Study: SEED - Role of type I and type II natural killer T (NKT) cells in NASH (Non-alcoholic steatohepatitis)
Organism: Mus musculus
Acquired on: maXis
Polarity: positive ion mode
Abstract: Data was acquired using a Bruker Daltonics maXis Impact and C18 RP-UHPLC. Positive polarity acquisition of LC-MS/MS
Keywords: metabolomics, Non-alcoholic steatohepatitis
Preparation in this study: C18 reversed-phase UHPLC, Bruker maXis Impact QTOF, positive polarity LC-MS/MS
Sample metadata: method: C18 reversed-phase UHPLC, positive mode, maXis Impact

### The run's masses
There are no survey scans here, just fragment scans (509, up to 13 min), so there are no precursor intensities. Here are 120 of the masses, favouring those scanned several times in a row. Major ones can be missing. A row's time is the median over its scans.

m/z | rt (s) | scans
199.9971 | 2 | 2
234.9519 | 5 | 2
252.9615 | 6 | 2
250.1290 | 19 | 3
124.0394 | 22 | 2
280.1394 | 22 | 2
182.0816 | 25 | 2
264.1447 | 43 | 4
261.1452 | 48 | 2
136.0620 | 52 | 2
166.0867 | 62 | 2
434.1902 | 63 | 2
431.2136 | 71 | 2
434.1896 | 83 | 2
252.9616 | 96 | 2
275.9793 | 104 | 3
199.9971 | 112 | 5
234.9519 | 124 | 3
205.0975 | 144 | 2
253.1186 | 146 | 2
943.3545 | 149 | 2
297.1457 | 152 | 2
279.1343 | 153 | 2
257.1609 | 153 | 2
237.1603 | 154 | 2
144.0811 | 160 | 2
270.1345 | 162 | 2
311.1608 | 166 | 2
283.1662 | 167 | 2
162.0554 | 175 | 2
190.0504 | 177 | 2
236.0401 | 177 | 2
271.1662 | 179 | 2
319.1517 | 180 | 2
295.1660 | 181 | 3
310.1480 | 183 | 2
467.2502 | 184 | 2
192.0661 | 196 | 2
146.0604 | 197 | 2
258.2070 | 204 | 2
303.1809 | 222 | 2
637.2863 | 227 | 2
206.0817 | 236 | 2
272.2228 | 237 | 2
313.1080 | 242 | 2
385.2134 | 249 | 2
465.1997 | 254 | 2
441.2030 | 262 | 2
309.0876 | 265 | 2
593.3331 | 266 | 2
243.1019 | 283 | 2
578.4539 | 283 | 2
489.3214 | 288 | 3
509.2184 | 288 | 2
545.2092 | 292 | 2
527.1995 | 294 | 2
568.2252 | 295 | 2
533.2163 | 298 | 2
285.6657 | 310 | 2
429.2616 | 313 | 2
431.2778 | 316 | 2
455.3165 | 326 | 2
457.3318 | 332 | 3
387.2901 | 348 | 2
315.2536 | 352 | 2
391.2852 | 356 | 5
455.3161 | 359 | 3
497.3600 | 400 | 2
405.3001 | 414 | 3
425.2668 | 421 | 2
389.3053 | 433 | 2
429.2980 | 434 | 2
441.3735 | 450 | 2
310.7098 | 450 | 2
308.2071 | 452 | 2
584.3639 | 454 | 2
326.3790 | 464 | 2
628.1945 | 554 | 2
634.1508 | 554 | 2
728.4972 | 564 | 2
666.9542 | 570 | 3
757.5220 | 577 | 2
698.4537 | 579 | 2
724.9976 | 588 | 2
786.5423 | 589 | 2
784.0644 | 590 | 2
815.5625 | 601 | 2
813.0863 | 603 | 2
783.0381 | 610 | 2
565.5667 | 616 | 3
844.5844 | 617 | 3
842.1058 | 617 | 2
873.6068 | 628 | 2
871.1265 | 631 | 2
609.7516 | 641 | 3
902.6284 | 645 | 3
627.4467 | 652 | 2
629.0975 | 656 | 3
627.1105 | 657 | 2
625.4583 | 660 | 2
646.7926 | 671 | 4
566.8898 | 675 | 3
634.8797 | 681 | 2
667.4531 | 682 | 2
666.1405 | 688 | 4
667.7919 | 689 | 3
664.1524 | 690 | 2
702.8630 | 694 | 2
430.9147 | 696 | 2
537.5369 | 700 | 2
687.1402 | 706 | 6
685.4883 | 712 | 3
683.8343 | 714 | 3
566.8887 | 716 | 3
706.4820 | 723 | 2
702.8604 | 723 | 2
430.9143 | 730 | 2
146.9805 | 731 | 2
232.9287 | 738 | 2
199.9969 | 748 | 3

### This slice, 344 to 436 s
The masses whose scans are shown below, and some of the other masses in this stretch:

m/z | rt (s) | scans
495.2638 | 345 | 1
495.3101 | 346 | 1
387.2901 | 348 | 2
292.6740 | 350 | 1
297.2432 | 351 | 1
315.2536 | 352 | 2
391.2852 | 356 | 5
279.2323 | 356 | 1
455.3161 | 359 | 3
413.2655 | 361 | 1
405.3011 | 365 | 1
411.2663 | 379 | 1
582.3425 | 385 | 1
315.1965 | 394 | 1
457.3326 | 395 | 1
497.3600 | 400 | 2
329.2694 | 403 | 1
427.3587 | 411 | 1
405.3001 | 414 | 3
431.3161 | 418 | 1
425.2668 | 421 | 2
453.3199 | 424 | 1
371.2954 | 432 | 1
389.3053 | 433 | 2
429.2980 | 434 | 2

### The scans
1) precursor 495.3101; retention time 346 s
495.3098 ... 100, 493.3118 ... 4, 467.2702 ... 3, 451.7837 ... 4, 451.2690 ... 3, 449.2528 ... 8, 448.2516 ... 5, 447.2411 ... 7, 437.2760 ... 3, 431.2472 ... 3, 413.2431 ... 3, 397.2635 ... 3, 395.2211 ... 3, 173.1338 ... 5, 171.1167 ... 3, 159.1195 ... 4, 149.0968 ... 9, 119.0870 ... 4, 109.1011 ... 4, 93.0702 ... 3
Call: Ion formula probably C29H44NaO5+. Another ion of the same compound would help confirm this.

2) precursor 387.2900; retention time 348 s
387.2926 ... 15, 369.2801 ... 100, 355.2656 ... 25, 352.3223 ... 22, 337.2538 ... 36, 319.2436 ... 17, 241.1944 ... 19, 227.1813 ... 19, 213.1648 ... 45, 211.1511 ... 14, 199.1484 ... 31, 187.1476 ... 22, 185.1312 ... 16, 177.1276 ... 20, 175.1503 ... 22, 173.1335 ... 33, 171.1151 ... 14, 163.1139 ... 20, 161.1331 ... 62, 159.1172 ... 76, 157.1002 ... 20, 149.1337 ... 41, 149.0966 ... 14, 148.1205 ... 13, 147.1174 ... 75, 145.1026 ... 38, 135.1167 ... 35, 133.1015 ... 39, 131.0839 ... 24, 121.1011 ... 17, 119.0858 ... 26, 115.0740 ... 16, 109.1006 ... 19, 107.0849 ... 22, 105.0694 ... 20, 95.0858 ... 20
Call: Ion formula C25H39O3+; adduct and structure open.
Assigned peaks: 95.0858: C7H11+ | 105.0694: C8H9+ | 107.0849: C8H11+ | 109.1006: C8H13+ | 119.0858: C9H11+ | 121.1011: C9H13+ | 133.1015: C10H13+ | 135.1167: C10H15+ | 147.1174: C11H15+ | 149.0966: C10H13O+ | 149.1337: C11H17+ | 159.1172: C12H15+ | 161.1331: C12H17+ | 173.1335: C13H17+ | 177.1276: C12H17O+ | 187.1476: C14H19+ | 199.1484: C15H19+ | 213.1648: C16H21+ | 241.1944: C18H25+ | 319.2436: C24H31+ | 337.2538: C24H33O+ | 369.2801: C25H37O2+ loss of H2O | 387.2926: precursor

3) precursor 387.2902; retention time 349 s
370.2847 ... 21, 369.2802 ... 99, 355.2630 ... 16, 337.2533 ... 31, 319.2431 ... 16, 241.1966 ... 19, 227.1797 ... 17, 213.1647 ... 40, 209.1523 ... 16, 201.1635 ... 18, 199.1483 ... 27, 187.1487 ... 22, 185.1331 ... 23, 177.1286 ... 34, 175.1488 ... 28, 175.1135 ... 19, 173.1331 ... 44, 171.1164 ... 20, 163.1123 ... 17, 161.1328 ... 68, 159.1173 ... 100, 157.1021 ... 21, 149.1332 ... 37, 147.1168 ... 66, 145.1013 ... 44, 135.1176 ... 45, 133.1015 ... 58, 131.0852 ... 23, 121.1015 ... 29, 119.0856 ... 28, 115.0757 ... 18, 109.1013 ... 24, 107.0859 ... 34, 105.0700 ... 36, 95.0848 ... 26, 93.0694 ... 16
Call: Likely COC(=O)CCC(C)C1CCC2C3C(O)C(O)C4CC(O)CCC4(C)C3CCC12C or a close isomer (C25H42O5, [M+H-2H2O]+).
Structure candidates, most likely first: COC(=O)CCC(C)C1CCC2C3C(O)C(O)C4CC(O)CCC4(C)C3CCC12C as [M+H-2H2O]+, p=23% | COC(=O)CCC(C)C1CCC2C3C(O)CC4(O)CC(O)CCC4(C)C3CCC12C as [M+H-2H2O]+, p=8% | COC(=O)CCC(C)C1CCC2C3CC(=O)C4CC(O)CCC4(C)C3CCC12C as [M+H-H2O]+, p=4% | none of these, p=65%
Assigned peaks: 93.0694: C7H9+ | 95.0848: C7H11+ | 105.0700: C8H9+ | 107.0859: C8H11+ | 109.1013: C8H13+ | 115.0757: C6H11O2+ | 119.0856: C9H11+ | 121.1015: C9H13+ | 131.0852: C10H11+ | 133.1015: C10H13+ | 135.1176: C10H15+ | 145.1013: C11H13+ | 147.1168: C11H15+ | 149.1332: C11H17+ | 157.1021: C12H13+ | 159.1173: C12H15+ | 161.1328: C12H17+ | 163.1123: C11H15O+ | 171.1164: C13H15+ | 173.1331: C13H17+ | 175.1488: C13H19+ | 177.1286: C12H17O+ | 185.1331: C14H17+ | 187.1487: C14H19+ | 199.1483: C15H19+ | 201.1635: C15H21+ | 213.1647: C16H21+ | 227.1797: C17H23+ | 319.2431: C24H31+ | 337.2533: C24H33O+ | 355.2630: C24H35O2+ loss of CH4O | 369.2802: C25H37O2+ loss of H2O

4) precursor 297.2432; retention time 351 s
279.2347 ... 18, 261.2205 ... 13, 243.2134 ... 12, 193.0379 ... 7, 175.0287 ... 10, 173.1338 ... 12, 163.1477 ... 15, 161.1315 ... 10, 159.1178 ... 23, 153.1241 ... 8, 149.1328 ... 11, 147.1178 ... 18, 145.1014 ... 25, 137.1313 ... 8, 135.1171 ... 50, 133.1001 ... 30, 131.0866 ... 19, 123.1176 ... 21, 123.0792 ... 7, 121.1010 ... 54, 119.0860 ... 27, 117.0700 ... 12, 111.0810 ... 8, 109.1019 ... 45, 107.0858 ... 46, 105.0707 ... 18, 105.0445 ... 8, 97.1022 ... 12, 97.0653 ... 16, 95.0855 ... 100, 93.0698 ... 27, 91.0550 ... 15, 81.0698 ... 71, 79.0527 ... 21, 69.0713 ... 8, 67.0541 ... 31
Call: Ion formula C18H33O3+; adduct and structure open.
Assigned peaks: 67.0541: C5H7+ | 81.0698: C6H9+ | 91.0550: C7H7+ | 93.0698: C7H9+ | 95.0855: C7H11+ | 97.0653: C6H9O+ | 97.1022: C7H13+ | 105.0707: C8H9+ | 107.0858: C8H11+ | 109.1019: C8H13+ | 111.0810: C7H11O+ | 117.0700: C9H9+ | 119.0860: C9H11+ | 121.1010: C9H13+ | 123.1176: C9H15+ | 131.0866: C10H11+ | 135.1171: C10H15+ | 145.1014: C11H13+ | 147.1178: C11H15+ | 149.1328: C11H17+ | 159.1178: C12H15+ | 163.1477: C12H19+ | 261.2205: C18H29O+ loss of 2 H2O

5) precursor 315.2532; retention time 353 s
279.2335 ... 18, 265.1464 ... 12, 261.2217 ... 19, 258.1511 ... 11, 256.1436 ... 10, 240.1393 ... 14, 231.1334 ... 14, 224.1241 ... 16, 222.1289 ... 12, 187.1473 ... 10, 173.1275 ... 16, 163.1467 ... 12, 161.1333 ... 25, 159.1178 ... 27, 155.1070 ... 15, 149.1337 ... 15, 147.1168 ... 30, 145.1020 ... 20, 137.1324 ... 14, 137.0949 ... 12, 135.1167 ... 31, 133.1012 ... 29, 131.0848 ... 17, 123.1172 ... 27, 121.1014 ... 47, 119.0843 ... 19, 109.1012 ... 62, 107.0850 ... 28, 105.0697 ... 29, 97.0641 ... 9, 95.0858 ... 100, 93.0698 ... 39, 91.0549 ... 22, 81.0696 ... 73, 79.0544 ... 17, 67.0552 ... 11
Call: C18H35O4+; most likely C18H34O4 as [M+H]+. No structure assigned.
Structure candidates for C18H34O4 [M+H]+, most likely first: 18-hydroxy-(9,10)-epoxy-octadecanoate, O=C(O)CCCCCCCC1OC1CCCCCCCCO, p=11% | none of these, p=89%
Assigned peaks: 67.0552: C5H7+ | 79.0544: C6H7+ | 81.0696: C6H9+ | 91.0549: C7H7+ | 93.0698: C7H9+ | 95.0858: C7H11+ | 97.0641: C6H9O+ | 105.0697: C8H9+ | 107.0850: C8H11+ | 109.1012: C8H13+ | 121.1014: C9H13+ | 123.1172: C9H15+ | 131.0848: C10H11+ | 133.1012: C10H13+ | 135.1167: C10H15+ | 137.1324: C10H17+ | 145.1020: C11H13+ | 147.1168: C11H15+ | 149.1337: C11H17+ | 155.1070: C9H15O2+ | 159.1178: C12H15+ | 161.1333: C12H17+ | 261.2217: C18H29O+ loss of 3 H2O | 279.2335: C18H31O2+ loss of 2 H2O

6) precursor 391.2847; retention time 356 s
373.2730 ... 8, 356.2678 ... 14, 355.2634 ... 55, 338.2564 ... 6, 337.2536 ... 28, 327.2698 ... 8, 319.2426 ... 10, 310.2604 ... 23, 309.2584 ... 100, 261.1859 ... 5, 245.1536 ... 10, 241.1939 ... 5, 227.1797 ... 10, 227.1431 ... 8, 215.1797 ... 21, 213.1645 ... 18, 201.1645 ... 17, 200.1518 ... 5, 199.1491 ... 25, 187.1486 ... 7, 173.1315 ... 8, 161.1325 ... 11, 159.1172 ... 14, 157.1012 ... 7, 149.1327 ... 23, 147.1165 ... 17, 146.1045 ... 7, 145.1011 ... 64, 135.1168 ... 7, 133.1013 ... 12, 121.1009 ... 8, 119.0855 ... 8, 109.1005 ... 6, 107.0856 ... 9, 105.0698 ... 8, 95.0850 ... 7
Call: Putatively 12-Ketolithocholic acid (C24H38O4, [M+H]+): CC(CCC(=O)O)C1CCC2C3CCC4CC(O)CCC4(C)C3CC(=O)C12C Isomers are not excluded.
Assigned peaks: 95.0850: C7H11+ | 105.0698: C8H9+ | 107.0856: C8H11+ | 109.1005: C8H13+ | 119.0855: C9H11+ | 121.1009: C9H13+ | 133.1013: C10H13+ | 135.1168: C10H15+ | 145.1011: C11H13+ | 147.1165: C11H15+ | 149.1327: C11H17+ | 157.1012: C12H13+ | 159.1172: C12H15+ | 161.1325: C12H17+ | 187.1486: C14H19+ | 199.1491: C15H19+ | 201.1645: C15H21+ | 213.1645: C16H21+ | 215.1797: C16H23+ | 227.1797: C17H23+ | 245.1536: C16H21O2+ | 309.2584: C23H33+ | 319.2426: C24H31+ | 327.2698: C23H35O+ loss of CH2O2 + H2O | 337.2536: C24H33O+ loss of 3 H2O | 355.2634: C24H35O2+ loss of 2 H2O | 373.2730: C24H37O3+ loss of H2O

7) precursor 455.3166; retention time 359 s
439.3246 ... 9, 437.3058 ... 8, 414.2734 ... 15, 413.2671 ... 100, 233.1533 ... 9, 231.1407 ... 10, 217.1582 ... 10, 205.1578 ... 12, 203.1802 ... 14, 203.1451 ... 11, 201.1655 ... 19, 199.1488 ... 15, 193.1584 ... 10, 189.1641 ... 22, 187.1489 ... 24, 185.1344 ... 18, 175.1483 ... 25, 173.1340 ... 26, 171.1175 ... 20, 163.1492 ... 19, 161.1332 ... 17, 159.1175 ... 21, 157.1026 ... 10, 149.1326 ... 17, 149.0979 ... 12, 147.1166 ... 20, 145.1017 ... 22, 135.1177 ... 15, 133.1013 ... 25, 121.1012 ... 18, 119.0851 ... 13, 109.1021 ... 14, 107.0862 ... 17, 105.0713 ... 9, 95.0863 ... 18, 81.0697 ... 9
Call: Ion formula C29H43O4+; adduct and structure open. A better scan would help confirm this.
Assigned peaks: 81.0697: C6H9+ | 95.0863: C7H11+ | 107.0862: C8H11+ | 109.1021: C8H13+ | 119.0851: C9H11+ | 121.1012: C9H13+ | 133.1013: C10H13+ | 135.1177: C10H15+ | 145.1017: C11H13+ | 147.1166: C11H15+ | 149.1326: C11H17+ | 159.1175: C12H15+ | 161.1332: C12H17+ | 163.1492: C12H19+ | 171.1175: C13H15+ | 175.1483: C13H19+ | 187.1489: C14H19+ | 189.1641: C14H21+ | 193.1584: C13H21O+ | 199.1488: C15H19+ | 203.1802: C15H23+ | 217.1582: C15H21O+ | 233.1533: C15H21O2+ | 437.3058: C29H41O3+ loss of H2O

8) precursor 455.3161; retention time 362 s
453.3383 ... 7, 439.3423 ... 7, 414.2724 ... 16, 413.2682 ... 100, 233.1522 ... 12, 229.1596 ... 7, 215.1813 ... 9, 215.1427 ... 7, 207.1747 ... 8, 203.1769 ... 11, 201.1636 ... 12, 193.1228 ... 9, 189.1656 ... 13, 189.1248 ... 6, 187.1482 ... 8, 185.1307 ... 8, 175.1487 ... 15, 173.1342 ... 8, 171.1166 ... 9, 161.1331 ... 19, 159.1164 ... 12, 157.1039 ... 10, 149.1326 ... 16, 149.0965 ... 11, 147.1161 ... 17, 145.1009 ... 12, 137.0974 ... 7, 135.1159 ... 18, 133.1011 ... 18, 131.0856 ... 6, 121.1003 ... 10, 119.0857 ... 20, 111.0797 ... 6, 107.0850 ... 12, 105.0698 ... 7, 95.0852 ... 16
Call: Ion formula C29H43O4+; adduct and structure open. A better scan would help confirm this.
Assigned peaks: 95.0852: C7H11+ | 105.0698: C8H9+ | 107.0850: C8H11+ | 111.0797: C7H11O+ | 119.0857: C9H11+ | 131.0856: C10H11+ | 133.1011: C10H13+ | 145.1009: C11H13+ | 147.1161: C11H15+ | 149.0965: C10H13O+ | 149.1326: C11H17+ | 159.1164: C12H15+ | 161.1331: C12H17+ | 171.1166: C13H15+ | 175.1487: C13H19+ | 187.1482: C14H19+ | 193.1228: C12H17O2+ | 201.1636: C15H21+ | 207.1747: C14H23O+ | 215.1427: C15H19O+ | 229.1596: C16H21O+ | 413.2682: C26H37O4+ loss of C3H6

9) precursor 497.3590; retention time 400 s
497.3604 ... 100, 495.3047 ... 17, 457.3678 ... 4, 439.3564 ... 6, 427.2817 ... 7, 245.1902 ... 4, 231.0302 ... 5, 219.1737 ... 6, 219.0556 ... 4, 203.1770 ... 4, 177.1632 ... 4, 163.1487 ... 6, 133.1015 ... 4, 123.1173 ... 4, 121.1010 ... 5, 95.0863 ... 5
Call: Ion formula probably C30H50NaO4+. A better scan would help confirm this.
Assigned peaks: 95.0863: C7H11+ | 121.1010: C9H13+ | 123.1173: C9H15+ | 133.1015: C10H13+ | 163.1487: C12H19+ | 177.1632: C13H21+ | 219.1737: C15H23O+ | 245.1902: C17H25O+ | 427.2817: C25H40NaO4+ loss of C5H10 | 497.3604: precursor

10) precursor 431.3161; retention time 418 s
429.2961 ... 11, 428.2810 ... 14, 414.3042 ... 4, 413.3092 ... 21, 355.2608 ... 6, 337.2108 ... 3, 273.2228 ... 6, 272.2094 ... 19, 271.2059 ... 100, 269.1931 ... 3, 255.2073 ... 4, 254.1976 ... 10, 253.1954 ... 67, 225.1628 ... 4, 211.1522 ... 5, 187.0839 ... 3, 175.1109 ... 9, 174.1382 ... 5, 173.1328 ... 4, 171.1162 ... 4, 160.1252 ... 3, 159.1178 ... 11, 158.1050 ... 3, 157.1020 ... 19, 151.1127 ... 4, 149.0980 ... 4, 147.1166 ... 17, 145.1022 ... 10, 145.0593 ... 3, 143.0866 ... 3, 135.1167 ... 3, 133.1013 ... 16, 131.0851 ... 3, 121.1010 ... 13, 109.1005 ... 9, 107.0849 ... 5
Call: C27H43O4+; most likely C27H42O4 as [M+H]+. No structure assigned.
Assigned peaks: 107.0849: C8H11+ | 109.1005: C8H13+ | 121.1010: C9H13+ | 133.1013: C10H13+ | 145.1022: C11H13+ | 147.1166: C11H15+ | 157.1020: C12H13+ | 159.1178: C12H15+ | 171.1162: C13H15+ | 253.1954: C19H25+ | 271.2059: C19H27O+ | 273.2228: C19H29O+

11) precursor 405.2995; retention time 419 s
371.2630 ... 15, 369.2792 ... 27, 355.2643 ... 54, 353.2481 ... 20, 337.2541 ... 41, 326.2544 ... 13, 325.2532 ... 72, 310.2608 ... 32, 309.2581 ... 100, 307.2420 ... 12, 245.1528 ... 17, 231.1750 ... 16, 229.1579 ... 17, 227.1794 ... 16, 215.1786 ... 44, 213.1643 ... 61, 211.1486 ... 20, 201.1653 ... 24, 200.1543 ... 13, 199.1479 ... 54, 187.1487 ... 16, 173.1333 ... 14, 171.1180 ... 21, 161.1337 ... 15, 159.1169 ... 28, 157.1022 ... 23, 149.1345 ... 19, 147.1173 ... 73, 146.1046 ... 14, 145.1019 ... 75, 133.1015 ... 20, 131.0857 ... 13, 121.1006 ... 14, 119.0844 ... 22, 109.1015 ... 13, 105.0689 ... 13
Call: Level 3: C25H40O4 | [M+H]+ | methyl (3alpha)-3-hydroxy-12-oxocholan-24-oate or isomer | COC(=O)CCC(C)C1CCC2C3CCC4CC(O)CCC4(C)C3CC(=O)C12C.
Assigned peaks: 109.1015: C8H13+ | 121.1006: C9H13+ | 131.0857: C10H11+ | 133.1015: C10H13+ | 145.1019: C11H13+ | 147.1173: C11H15+ | 157.1022: C12H13+ | 159.1169: C12H15+ | 171.1180: C13H15+ | 173.1333: C13H17+ | 187.1487: C14H19+ | 199.1479: C15H19+ | 213.1643: C16H21+ | 227.1794: C17H23+ | 229.1579: C16H21O+ | 245.1528: C16H21O2+ | 309.2581: C23H33+ | 337.2541: C24H33O+ | 355.2643: C24H35O2+ | 369.2792: C25H37O2+ loss of 2 H2O

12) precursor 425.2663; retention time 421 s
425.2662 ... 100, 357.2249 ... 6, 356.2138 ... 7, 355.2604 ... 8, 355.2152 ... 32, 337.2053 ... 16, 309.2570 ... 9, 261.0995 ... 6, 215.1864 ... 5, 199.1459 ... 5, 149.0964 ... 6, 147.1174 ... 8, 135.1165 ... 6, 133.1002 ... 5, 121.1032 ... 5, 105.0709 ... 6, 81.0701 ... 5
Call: Ion formula probably C25H38NaO4+. A better scan would help confirm this.

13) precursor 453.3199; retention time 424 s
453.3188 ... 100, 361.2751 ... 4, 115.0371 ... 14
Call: C24H46NaO6+; most likely C24H46O6 as [M+Na]+. No structure assigned.
Assigned peaks: 115.0371: C3H8NaO3+ | 361.2751: C23H37O3+ | 453.3188: precursor

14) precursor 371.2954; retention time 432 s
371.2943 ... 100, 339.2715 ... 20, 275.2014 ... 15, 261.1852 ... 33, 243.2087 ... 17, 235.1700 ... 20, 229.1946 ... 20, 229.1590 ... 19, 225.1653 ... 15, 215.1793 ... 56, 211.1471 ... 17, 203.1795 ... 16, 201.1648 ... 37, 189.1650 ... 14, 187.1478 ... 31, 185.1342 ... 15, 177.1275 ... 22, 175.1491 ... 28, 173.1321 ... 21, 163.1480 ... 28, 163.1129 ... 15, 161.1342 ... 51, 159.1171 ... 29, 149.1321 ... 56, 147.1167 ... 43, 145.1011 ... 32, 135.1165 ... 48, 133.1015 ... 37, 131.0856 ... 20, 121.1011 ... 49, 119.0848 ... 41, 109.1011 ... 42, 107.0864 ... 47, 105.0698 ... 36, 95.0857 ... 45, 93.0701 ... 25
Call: Ion formula C25H39O2+; adduct and structure open.
Assigned peaks: 93.0701: C7H9+ | 95.0857: C7H11+ | 105.0698: C8H9+ | 107.0864: C8H11+ | 109.1011: C8H13+ | 119.0848: C9H11+ | 121.1011: C9H13+ | 131.0856: C10H11+ | 133.1015: C10H13+ | 135.1165: C10H15+ | 145.1011: C11H13+ | 147.1167: C11H15+ | 149.1321: C11H17+ | 159.1171: C12H15+ | 163.1129: C11H15O+ | 163.1480: C12H19+ | 173.1321: C13H17+ | 175.1491: C13H19+ | 177.1275: C12H17O+ | 187.1478: C14H19+ | 189.1650: C14H21+ | 201.1648: C15H21+ | 203.1795: C15H23+ | 215.1793: C16H23+ | 229.1590: C16H21O+ | 229.1946: C17H25+ | 235.1700: C15H23O2+ | 261.1852: C17H25O2+ | 275.2014: C18H27O2+ loss of C7H12 | 371.2943: precursor

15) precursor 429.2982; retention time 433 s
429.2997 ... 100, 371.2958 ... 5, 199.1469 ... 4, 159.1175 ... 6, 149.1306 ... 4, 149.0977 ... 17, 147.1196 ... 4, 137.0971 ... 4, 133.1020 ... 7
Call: Ion formula probably C25H42NaO4+. A better scan would help confirm this.
Structure candidates for C25H42O4 [M+Na]+, most likely first: Homochenodeoxycholic acid, CC(CCCC(=O)O)C1CCC2C3C(O)CC4CC(O)CCC4(C)C3CCC12C, p=4% | Methyl Deoxycholate, COC(=O)CCC(C)C1CCC2C3CCC4CC(O)CCC4(C)C3CC(O)C12C, p=4% | COC(=O)CCC(C)C1CCC2C3C(O)CC4CC(O)CCC4(C)C3CCC12C, p=3% | COC(=O)CCC(C)C1CCC2C3CC(O)C4CC(O)CCC4(C)C3CCC12C, p=3% | none of these, p=86%
Assigned peaks: 133.1020: C10H13+ | 137.0971: C9H13O+ | 159.1175: C12H15+ | 371.2958: C25H39O2+ | 429.2997: precursor

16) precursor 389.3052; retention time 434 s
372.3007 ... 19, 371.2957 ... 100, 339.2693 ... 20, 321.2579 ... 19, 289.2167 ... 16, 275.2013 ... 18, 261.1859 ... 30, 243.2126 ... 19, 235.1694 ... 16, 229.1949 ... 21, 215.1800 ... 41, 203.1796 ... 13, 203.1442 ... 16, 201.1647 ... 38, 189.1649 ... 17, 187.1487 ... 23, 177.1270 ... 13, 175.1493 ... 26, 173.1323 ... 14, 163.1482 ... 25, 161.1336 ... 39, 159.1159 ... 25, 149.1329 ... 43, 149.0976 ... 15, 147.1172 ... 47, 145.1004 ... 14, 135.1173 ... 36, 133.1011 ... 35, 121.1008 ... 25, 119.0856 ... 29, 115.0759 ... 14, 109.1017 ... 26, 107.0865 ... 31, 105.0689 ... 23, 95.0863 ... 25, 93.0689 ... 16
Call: Ion formula C25H41O3+; adduct and structure open.
Structure candidates for C25H42O4 [M+H-H2O]+, most likely first: Methyl Deoxycholate, COC(=O)CCC(C)C1CCC2C3CCC4CC(O)CCC4(C)C3CC(O)C12C, p=23% | COC1CCC2(C)C(CCC3C2CC(O)C2(C)C(C(C)CCC(=O)O)CCC32)C1, p=3% | none of these, p=74%
Assigned peaks: 95.0863: C7H11+ | 107.0865: C8H11+ | 109.1017: C8H13+ | 115.0759: C6H11O2+ | 119.0856: C9H11+ | 121.1008: C9H13+ | 133.1011: C10H13+ | 135.1173: C10H15+ | 145.1004: C11H13+ | 147.1172: C11H15+ | 149.1329: C11H17+ | 161.1336: C12H17+ | 163.1482: C12H19+ | 173.1323: C13H17+ | 175.1493: C13H19+ | 177.1270: C12H17O+ | 187.1487: C14H19+ | 189.1649: C14H21+ | 201.1647: C15H21+ | 203.1442: C14H19O+ | 203.1796: C15H23+ | 215.1800: C16H23+ | 229.1949: C17H25+ | 235.1694: C15H23O2+ | 261.1859: C17H25O2+ | 275.2013: C18H27O2+ | 289.2167: C19H29O2+ | 321.2579: C24H33+ | 339.2693: C24H35O+ | 371.2957: C25H39O2+ loss of H2O

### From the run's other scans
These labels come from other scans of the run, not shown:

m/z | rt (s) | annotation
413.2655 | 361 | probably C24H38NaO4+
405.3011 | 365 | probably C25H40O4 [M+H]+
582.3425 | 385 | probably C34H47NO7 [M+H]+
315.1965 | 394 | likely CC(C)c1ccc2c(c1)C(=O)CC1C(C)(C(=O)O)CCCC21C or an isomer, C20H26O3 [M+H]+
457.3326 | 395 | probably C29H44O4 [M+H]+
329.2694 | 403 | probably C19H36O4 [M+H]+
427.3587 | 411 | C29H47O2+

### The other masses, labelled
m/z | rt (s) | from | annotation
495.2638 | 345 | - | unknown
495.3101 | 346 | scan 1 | tentatively C29H44NaO5+
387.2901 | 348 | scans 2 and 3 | likely COC(=O)CCC(C)C1CCC2C3C(O)C(O)C4CC(O)CCC4(C)C3CCC12C or an isomer, C25H42O5 [M+H-2H2O]+
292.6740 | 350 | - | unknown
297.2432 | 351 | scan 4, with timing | probably [M+H-H2O]+ of the molecule that gives 315.2536 (C18H34O4)
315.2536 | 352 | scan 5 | probably C18H34O4 [M+H]+
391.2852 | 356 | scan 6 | putatively 12-Ketolithocholic acid, C24H38O4 [M+H]+
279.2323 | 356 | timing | probably [M+H-2H2O]+ of the molecule that gives 315.2536 (C18H34O4)
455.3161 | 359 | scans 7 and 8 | probably C29H43O4+
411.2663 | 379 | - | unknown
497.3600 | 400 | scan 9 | tentatively C30H50NaO4+
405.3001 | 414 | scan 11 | tentatively methyl (3alpha)-3-hydroxy-12-oxocholan-24-oate or an isomer, C25H40O4 [M+H]+
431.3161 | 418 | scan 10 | probably C27H42O4 [M+H]+
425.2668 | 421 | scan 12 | tentatively C25H38NaO4+
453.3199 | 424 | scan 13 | probably C24H46O6 [M+Na]+
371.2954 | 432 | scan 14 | C25H39O2+
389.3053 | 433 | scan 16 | C25H41O3+
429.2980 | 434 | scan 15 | tentatively C25H42NaO4+

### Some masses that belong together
- At 352 s, 3 masses probably come from one molecule, C18H34O4: 315.2536 [M+H]+, 297.2432 [M+H-H2O]+ and 279.2323 [M+H-2H2O]+.